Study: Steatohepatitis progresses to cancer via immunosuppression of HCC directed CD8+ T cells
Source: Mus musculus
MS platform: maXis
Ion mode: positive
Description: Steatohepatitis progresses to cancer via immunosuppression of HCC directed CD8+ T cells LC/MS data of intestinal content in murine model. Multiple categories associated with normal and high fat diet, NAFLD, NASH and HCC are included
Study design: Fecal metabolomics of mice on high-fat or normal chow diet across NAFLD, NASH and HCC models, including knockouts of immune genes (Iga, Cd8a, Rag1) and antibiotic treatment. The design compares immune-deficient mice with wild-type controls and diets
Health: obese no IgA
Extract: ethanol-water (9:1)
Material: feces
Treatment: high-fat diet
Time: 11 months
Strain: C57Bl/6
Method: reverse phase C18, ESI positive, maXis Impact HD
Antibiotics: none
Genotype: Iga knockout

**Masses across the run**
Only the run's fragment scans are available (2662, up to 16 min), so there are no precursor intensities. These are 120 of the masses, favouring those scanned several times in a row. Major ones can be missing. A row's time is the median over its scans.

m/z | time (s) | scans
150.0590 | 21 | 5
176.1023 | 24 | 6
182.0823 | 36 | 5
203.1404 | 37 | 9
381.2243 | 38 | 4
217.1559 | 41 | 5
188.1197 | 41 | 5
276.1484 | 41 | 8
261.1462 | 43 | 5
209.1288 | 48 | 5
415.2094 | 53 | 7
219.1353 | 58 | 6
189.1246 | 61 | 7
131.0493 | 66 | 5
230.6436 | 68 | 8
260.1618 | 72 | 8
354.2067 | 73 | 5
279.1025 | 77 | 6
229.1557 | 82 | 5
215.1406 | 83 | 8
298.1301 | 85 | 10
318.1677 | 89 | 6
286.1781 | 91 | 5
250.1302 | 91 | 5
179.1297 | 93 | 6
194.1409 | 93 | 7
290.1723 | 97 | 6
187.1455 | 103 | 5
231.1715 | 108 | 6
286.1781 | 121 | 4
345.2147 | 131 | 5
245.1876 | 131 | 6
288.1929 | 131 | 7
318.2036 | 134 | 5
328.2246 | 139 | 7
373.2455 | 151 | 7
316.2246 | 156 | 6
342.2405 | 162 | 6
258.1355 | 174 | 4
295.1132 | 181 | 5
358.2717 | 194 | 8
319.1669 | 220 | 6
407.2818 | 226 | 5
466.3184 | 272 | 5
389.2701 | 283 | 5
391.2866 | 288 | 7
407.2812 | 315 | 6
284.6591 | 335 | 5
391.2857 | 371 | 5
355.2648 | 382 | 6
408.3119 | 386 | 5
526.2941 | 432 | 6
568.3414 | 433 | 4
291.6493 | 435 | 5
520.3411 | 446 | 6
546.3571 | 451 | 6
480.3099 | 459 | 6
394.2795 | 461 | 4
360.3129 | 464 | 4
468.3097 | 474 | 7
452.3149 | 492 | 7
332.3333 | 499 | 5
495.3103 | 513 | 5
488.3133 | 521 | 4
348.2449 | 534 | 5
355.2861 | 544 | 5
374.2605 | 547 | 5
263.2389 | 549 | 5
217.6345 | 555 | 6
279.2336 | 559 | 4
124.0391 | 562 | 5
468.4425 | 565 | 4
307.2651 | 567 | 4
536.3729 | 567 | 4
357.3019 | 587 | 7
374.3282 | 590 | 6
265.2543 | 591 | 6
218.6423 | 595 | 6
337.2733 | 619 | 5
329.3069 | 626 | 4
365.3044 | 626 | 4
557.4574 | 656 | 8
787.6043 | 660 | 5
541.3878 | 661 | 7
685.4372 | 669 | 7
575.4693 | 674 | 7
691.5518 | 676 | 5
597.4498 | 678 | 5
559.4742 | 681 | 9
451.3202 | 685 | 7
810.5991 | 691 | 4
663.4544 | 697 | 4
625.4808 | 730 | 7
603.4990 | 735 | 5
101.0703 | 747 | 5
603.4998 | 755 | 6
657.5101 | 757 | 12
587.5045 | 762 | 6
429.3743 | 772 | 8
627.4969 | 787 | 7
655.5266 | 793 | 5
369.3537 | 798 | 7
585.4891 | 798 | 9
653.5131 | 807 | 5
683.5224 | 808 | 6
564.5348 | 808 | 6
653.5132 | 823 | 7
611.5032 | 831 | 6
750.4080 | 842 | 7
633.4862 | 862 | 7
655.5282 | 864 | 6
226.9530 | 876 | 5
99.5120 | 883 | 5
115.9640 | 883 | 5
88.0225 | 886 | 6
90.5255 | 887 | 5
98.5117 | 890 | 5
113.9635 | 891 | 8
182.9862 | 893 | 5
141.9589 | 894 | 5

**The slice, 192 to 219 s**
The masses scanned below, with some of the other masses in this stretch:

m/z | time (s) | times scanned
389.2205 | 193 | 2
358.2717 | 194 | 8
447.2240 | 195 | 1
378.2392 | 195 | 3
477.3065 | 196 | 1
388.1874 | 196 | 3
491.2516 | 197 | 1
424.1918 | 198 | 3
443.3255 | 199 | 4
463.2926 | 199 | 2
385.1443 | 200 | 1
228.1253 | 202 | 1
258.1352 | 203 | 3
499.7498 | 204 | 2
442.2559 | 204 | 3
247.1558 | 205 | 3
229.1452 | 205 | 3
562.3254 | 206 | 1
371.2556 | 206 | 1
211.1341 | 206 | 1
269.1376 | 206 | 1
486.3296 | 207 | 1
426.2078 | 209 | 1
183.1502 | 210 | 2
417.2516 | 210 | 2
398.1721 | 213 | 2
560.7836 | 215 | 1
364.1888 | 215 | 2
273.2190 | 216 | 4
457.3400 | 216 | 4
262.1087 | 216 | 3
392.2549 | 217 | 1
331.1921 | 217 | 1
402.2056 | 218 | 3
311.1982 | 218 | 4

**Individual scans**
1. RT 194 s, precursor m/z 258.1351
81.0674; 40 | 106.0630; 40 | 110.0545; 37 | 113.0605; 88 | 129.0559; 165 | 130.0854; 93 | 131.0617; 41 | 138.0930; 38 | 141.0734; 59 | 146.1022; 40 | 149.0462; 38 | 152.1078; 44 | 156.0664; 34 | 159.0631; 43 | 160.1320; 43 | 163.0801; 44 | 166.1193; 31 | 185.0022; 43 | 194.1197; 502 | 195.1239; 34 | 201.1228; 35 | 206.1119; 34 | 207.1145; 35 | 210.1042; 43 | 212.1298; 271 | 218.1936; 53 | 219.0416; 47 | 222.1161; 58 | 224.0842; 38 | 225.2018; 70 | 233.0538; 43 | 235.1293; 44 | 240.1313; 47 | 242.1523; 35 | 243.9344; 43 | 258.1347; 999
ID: Ion formula probably C12H20NO5+. This scan alone may not settle the call.

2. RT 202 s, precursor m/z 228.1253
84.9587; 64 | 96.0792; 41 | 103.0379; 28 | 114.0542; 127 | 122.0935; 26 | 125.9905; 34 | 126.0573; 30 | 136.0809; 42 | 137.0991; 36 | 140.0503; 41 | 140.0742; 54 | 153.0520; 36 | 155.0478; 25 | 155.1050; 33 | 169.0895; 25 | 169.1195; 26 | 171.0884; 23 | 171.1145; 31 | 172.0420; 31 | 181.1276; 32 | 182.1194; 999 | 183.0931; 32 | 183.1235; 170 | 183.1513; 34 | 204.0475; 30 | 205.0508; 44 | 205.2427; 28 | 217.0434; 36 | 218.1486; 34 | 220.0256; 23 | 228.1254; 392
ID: Ion formula C11H18NO4+; adduct and structure open. This scan alone may not settle the call.

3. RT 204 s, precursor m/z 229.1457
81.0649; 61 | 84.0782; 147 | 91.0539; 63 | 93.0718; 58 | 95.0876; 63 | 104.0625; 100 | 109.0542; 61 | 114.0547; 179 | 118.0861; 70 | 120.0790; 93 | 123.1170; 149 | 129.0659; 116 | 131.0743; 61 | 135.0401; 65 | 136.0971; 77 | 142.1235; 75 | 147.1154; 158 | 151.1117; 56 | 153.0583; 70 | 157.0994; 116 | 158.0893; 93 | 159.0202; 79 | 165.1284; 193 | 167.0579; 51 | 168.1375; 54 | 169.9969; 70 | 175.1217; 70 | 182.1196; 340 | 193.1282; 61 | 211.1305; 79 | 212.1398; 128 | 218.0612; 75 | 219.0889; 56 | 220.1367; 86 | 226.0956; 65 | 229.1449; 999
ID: Mass differences fit CH2O2 + H2O to 165.1284. By mass alone: 165.1284 C11H17O+, 123.1170 C9H15+.

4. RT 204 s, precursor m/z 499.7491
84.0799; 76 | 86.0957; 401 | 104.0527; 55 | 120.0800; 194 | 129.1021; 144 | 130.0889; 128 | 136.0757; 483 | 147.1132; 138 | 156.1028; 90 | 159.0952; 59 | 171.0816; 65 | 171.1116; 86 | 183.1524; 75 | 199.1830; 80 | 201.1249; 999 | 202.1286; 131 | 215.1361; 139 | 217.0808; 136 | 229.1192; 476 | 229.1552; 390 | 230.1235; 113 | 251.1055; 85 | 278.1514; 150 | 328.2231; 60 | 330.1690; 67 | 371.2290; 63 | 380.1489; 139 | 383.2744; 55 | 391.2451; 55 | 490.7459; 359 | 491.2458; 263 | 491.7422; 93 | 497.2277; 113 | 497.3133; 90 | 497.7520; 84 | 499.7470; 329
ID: By mass alone: 156.1028 C8H14NO2+, 86.0957 C5H12N+, 84.0799 C5H10N+. Commonly read as 86.0957 (leucine or isoleucine immonium), though other structures fit.

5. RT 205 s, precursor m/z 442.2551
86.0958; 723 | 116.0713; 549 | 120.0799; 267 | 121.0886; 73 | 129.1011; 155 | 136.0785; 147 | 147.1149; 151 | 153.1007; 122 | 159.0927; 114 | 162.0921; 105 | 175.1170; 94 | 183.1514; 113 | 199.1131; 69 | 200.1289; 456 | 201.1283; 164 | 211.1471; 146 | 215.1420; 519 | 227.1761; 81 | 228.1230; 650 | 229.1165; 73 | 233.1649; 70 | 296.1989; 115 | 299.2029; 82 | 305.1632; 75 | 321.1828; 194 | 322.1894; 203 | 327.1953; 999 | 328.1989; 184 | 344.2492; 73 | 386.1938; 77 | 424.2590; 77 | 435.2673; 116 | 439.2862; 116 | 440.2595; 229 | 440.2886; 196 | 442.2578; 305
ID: [M+H]+ of C21H35N3O7; a weak lead is COC(=O)CCC(=O)NC(CC(C)C)C(=O)NC(C(=O)N1CCCC1C(=O)O)C(C)C or something close to it. (p = 0.51).
Ranked candidates for C21H35N3O7 [M+H]+: COC(=O)CCC(=O)NC(CC(C)C)C(=O)NC(C(=O)N1CCCC1C(=O)O)C(C)C, p=0.11 | CC(C)CC(NC(=O)CCCC(=O)O)C(=O)NC(C(=O)N1CCCC1C(=O)O)C(C)C (in silico), p=0.03 | not listed, p=0.86
Annotated peaks: 86.0958 C5H12N+ | 116.0713 C5H10NO2+ | 159.0927 C10H11N2+ | 162.0921 C10H12NO+ | 199.1131 C14H15O+ | 200.1289 C10H18NO3+ | 201.1283 C14H17O+ | 211.1471 C16H19+ | 227.1761 C12H23N2O2+ | 228.1230 C11H18NO4+ | 233.1649 C14H21N2O+ | 299.2029 C20H27O2+ | 321.1828 C17H25N2O4+ | 322.1894 C17H26N2O4+• | 327.1953 C19H25N3O2+• | 386.1938 C17H28N3O7+ loss of C4H8 | 442.2578 C21H36N3O7+ precursor

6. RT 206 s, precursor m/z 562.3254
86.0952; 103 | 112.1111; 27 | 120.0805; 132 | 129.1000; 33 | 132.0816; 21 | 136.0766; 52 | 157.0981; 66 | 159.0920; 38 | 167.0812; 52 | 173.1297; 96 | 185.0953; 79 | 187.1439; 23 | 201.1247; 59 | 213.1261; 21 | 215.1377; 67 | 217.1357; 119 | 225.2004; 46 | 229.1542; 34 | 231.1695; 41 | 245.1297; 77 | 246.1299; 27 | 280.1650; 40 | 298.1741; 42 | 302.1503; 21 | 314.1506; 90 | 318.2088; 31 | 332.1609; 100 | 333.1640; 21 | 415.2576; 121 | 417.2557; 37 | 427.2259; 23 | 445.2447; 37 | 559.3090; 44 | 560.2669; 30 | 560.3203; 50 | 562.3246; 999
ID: Ion C28H44N5O7+, likely [M+H]+ of C28H43N5O7; structure open. (p = 0.94).
Ranked candidates for C28H43N5O7 [M+H]+: CCC(C)C(NC(=O)C(CO)NC(=O)C1CCCN1C(=O)C(N)Cc1ccccc1)C(=O)NC(C(=O)O)C(C)C (in silico), p=0.07 | CC(C)CC(NC(=O)C(CO)NC(=O)C1CCCN1C(=O)C(N)Cc1ccccc1)C(=O)NC(C(=O)O)C(C)C (in silico), p=0.05 | not listed, p=0.88
Annotated peaks: 120.0805 C8H10N+ | 132.0816 C9H10N+ | 136.0766 C8H10NO+ | 157.0981 C7H13N2O2+ | 159.0920 C10H11N2+ | 167.0812 C8H11N2O2+ | 173.1297 C8H17N2O2+ | 187.1439 C9H19N2O2+ | 201.1247 C9H17N2O3+ | 213.1261 C13H15N3+• | 229.1542 C11H21N2O3+ | 245.1297 C14H17N2O2+ | 280.1650 C14H22N3O3+ | 302.1503 C16H20N3O3+ | 314.1506 C17H20N3O3+ | 332.1609 C17H22N3O4+ | 417.2557 C27H33N2O2+ | 445.2447 C23H33N4O5+ | 562.3246 C28H44N5O7+ precursor

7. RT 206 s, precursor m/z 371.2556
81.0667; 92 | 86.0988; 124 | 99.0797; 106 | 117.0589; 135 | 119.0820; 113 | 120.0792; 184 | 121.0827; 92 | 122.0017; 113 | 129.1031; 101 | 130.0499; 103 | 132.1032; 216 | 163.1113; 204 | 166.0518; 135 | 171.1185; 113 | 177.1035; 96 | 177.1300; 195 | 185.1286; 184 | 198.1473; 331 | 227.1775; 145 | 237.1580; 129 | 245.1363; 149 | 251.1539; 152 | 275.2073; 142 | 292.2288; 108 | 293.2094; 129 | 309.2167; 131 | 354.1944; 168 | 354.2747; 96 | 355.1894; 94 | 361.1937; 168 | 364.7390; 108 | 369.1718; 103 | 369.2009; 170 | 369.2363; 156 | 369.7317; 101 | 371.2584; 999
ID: By mass alone: 130.0499 C5H8NO3+, 129.1031 C6H13N2O+.

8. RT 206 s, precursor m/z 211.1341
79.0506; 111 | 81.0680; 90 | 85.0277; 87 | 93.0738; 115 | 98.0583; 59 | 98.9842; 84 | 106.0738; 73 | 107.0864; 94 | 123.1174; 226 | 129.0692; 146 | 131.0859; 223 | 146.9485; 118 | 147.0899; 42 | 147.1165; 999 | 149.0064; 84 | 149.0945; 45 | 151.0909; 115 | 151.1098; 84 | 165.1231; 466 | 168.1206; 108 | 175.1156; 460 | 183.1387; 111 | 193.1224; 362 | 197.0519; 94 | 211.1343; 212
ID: Ion formula C12H19O3+; adduct and structure open. (p = 1.00).
Annotated peaks: 85.0277 C4H5O2+ | 107.0864 C8H11+ | 123.1174 C9H15+ loss of C3H4O3 | 129.0692 C10H9+ | 131.0859 C10H11+ | 147.1165 C11H15+ loss of CH2O2 + H2O | 183.1387 C11H19O2+ loss of CO | 193.1224 C12H17O2+ loss of H2O | 211.1343 C12H19O3+ precursor

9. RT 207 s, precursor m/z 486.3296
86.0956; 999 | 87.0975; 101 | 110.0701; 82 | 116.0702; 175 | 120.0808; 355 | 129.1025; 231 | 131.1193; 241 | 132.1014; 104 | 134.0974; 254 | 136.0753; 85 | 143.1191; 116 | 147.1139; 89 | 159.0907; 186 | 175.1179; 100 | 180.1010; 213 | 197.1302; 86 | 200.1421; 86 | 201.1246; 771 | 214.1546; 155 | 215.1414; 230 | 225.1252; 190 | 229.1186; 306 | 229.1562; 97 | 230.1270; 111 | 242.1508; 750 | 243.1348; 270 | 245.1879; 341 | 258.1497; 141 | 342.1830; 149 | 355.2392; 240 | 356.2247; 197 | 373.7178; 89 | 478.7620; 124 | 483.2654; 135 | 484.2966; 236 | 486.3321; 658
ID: Ion formula probably C23H44N5O6+. (p = 0.57).
Annotated peaks: 86.0956 C5H12N+ | 116.0702 C5H10NO2+ | 120.0808 C8H10N+ | 129.1025 C6H13N2O+ | 132.1014 C6H14NO2+ | 134.0974 C9H12N+ | 136.0753 C8H10NO+ | 143.1191 C7H15N2O+ | 147.1139 C6H15N2O2+ | 180.1010 C8H12N4O+• | 201.1246 C9H17N2O3+ | 214.1546 C10H20N3O2+ | 215.1414 C13H17N3+• | 225.1252 C14H15N3+• | 229.1186 C10H17N2O4+ | 229.1562 C11H21N2O3+ | 242.1508 C11H20N3O3+ | 243.1348 C11H19N2O4+ | 245.1879 C12H25N2O3+ | 258.1497 C16H20NO2+ | 355.2392 C22H31N2O2+ | 486.3321 C23H44N5O6+ precursor

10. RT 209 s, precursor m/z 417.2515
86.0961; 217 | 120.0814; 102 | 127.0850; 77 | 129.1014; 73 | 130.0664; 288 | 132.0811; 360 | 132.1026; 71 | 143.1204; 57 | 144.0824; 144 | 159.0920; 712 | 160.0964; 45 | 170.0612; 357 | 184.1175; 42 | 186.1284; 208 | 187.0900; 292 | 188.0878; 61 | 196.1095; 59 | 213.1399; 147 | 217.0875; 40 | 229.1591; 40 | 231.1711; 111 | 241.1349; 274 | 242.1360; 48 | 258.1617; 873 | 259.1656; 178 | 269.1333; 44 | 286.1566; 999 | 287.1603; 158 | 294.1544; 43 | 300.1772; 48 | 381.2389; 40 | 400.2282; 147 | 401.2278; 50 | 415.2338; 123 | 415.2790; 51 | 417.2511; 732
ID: Ion C22H33N4O4+, likely [M+H]+ of C22H32N4O4; structure open. (p = 0.95).
Ranked candidates for C22H32N4O4 [M+H]+: CC(C)CC(NC(=O)C(NC(=O)C(N)Cc1c[nH]c2ccccc12)C(C)C)C(=O)O, p=0.14 | CCC(C)C(NC(=O)C(NC(=O)C(N)Cc1c[nH]c2ccccc12)C(C)C)C(=O)O, p=0.10 | not listed, p=0.76
Annotated peaks: 86.0961 C5H12N+ | 120.0814 C8H10N+ | 132.0811 C9H10N+ | 132.1026 C6H14NO2+ | 159.0920 C10H11N2+ | 170.0612 C11H8NO+ | 186.1284 C13H16N+ | 213.1399 C14H17N2+ | 229.1591 C16H21O+ | 231.1711 C11H23N2O3+ | 241.1349 C15H17N2O+ | 417.2511 C22H33N4O4+ precursor

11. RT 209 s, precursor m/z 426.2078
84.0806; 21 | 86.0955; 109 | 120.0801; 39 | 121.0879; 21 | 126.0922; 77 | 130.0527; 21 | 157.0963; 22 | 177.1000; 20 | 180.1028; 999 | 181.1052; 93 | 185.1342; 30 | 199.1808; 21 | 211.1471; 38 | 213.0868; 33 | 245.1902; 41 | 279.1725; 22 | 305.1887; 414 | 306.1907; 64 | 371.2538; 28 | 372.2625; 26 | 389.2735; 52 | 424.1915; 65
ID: Ranked ion formulas (unconfirmed): C20H32N3O5S+, score 0.11. By mass alone: 126.0922 C7H12NO+, 86.0955 C5H12N+.

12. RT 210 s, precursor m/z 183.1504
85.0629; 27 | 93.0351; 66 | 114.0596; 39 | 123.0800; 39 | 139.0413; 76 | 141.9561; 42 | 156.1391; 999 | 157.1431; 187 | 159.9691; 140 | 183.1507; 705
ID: Ion C10H19N2O+, likely [M+H]+ of C10H18N2O; structure open. This scan alone may not settle the call. (p = 0.90).
Annotated peaks: 156.1391 C9H18NO+ loss of HCN | 183.1507 C10H19N2O+ precursor

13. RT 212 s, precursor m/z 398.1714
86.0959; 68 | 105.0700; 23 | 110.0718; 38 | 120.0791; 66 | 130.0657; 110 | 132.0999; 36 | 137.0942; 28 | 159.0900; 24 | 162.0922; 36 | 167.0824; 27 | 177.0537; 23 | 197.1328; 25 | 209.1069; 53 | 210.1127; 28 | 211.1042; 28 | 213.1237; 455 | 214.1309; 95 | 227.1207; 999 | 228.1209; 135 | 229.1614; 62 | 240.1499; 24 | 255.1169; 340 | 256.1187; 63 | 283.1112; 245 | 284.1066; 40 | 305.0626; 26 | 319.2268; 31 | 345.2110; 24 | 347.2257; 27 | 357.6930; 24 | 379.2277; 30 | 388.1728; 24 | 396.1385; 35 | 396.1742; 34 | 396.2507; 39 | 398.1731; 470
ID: Ion C21H24N3O5+, likely [M+H]+ of C21H23N3O5; structure open. (p = 0.81).
Ranked candidates for C21H23N3O5 [M+H]+: O=C(Cc1c[nH]c2ccccc12)C(=O)N1CCCC1C(=O)N1CCCC1C(=O)O (in silico), p=0.21 | not listed, p=0.79
Annotated peaks: 86.0959 C5H12N+ | 130.0657 C9H8N+ | 209.1069 C14H13N2+ | 213.1237 C10H17N2O3+ | 255.1169 C20H15+ | 283.1112 C19H13N3+• | 284.1066 C20H14NO+ | 398.1731 C21H24N3O5+ precursor

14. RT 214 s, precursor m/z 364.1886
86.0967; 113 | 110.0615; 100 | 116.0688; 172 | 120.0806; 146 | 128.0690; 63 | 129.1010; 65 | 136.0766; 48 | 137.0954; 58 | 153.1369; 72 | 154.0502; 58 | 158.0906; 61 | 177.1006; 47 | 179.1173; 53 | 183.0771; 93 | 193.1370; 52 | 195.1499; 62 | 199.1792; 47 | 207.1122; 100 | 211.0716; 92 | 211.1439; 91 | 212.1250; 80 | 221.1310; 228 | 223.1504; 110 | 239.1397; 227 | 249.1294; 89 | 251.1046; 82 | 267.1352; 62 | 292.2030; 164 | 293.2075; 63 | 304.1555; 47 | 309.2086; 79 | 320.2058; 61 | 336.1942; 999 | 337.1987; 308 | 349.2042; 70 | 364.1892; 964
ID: Ion formula probably C18H26N3O5+. This scan alone may not settle the call. (p = 0.88).
Annotated peaks: 86.0967 C5H12N+ | 120.0806 C8H10N+ | 136.0766 C8H10NO+ | 137.0954 C9H13O+ | 154.0502 C7H8NO3+ | 179.1173 C10H15N2O+ | 183.0771 C8H11N2O3+ | 195.1499 C11H19N2O+ | 207.1122 C11H15N2O2+ | 211.0716 C9H11N2O4+ | 211.1439 C11H19N2O2+ | 212.1250 C6H18N3O5+ | 239.1397 C12H19N2O3+ | 251.1046 C12H15N2O4+ | 267.1352 C13H19N2O4+ loss of C5H7NO | 292.2030 C16H26N3O2+ loss of C2O3 | 304.1555 C17H22NO4+ loss of CH4N2O | 336.1942 C17H26N3O4+ loss of CO | 364.1892 C18H26N3O5+ precursor

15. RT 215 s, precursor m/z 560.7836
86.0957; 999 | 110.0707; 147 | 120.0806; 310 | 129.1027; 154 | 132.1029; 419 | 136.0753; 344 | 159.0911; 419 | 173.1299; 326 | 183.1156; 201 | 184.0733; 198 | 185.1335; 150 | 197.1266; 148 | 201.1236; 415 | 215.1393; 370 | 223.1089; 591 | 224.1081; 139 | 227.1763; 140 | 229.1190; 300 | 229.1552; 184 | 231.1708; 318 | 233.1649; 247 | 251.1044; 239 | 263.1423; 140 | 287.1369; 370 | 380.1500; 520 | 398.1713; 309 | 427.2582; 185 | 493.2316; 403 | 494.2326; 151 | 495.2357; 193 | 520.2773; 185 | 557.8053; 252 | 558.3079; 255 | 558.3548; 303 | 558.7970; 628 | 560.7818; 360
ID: By mass alone: 159.0911 C10H11N2+, 132.1029 C6H14NO2+, 129.1027 C6H13N2O+, 120.0806 C8H10N+, 110.0707 C5H8N3+, 86.0957 C5H12N+. Commonly read as 159.0911 (tryptophan immonium), 120.0806 (phenylalanine immonium), though other structures fit.

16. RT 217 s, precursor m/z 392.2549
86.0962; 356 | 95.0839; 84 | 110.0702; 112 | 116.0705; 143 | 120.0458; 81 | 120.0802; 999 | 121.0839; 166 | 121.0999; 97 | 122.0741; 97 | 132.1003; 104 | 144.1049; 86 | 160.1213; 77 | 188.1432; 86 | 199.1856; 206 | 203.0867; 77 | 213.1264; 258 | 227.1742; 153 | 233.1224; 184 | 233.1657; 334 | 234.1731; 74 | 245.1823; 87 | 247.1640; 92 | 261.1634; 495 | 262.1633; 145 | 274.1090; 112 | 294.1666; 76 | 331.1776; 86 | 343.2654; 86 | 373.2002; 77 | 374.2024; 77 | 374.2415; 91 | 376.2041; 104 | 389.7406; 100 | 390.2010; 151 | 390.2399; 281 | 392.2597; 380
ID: Ion formula C21H34N3O4+; adduct and structure open. (p = 0.97).
Ranked candidates for C21H33N3O4 [M+H]+: Phe-Leu-Ile, CCC(C)C(NC(=O)C(CC(C)C)NC(=O)C(N)Cc1ccccc1)C(=O)O, p=0.15 | Phe-Leu-Leu, CC(C)CC(NC(=O)C(CC(C)C)NC(=O)C(N)Cc1ccccc1)C(=O)O, p=0.12 | Phe-Ile-Leu, CCC(C)C(NC(=O)C(N)Cc1ccccc1)C(=O)NC(CC(C)C)C(=O)O, p=0.08 | Leu-Phe-Leu, CC(C)CC(N)C(=O)NC(Cc1ccccc1)C(=O)NC(CC(C)C)C(=O)O, p=0.05 | Phe-Ile-Ile, CCC(C)C(NC(=O)C(NC(=O)C(N)Cc1ccccc1)C(C)CC)C(=O)O, p=0.04 | not listed, p=0.56
Annotated peaks: 86.0962 C5H12N+ | 116.0705 C5H10NO2+ | 120.0802 C8H10N+ | 188.1432 C13H18N+ | 203.0867 C16H11+ | 233.1657 C14H21N2O+ | 247.1640 C11H23N2O4+ | 261.1634 C20H21+

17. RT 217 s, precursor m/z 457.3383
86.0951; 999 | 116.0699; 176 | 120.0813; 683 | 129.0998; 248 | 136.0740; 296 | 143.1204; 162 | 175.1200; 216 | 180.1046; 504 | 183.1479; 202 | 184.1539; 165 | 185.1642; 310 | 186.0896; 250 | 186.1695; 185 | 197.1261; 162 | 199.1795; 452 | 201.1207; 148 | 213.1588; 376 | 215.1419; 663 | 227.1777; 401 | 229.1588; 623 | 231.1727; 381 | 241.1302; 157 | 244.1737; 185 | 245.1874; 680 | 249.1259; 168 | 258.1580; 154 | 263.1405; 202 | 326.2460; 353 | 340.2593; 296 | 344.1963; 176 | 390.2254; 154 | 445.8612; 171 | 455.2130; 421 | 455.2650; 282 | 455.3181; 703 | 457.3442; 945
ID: By mass alone: 120.0813 C8H10N+, 116.0699 C5H10NO2+. Commonly read as 120.0813 (phenylalanine immonium), though other structures fit.

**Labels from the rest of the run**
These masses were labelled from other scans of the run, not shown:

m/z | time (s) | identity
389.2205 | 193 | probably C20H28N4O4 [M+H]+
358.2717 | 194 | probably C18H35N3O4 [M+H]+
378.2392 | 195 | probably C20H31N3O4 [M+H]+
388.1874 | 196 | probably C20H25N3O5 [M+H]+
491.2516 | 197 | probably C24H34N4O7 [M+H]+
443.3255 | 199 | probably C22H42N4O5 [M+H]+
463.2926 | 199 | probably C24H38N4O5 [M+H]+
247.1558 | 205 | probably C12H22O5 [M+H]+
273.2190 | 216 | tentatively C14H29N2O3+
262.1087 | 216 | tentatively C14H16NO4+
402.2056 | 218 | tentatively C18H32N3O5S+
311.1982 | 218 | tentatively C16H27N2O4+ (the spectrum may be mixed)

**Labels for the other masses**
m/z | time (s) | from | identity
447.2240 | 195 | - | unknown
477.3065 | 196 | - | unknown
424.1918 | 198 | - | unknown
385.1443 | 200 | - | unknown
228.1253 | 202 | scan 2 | probably C11H18NO4+
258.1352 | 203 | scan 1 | tentatively C12H20NO5+
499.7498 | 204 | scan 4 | unknown
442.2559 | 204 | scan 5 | tentatively COC(=O)CCC(=O)NC(CC(C)C)C(=O)NC(C(=O)N1CCCC1C(=O)O)C(C)C or an isomer, C21H35N3O7 [M+H]+
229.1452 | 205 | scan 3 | unknown
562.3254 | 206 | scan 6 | probably C28H43N5O7 [M+H]+
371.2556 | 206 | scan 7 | unknown
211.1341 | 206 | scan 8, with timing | probably [M+H-2H2O]+ of the molecule that gives 247.1558 (C12H22O5)
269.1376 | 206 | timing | probably [M+Na]+ of the molecule that gives 247.1558 (C12H22O5)
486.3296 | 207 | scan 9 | tentatively C23H44N5O6+
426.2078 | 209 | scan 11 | unknown
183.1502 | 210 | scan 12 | probably C10H18N2O [M+H]+
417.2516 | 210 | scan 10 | probably C22H32N4O4 [M+H]+
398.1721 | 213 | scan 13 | probably C21H23N3O5 [M+H]+
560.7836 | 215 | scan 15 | unknown
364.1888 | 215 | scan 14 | tentatively C18H26N3O5+
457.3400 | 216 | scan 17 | unknown
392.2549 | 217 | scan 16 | C21H34N3O4+
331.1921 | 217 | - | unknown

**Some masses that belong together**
- At 205 s, 3 masses probably come from one molecule, C12H22O5: 247.1558 [M+H]+, 269.1376 [M+Na]+ and 211.1341 [M+H-2H2O]+.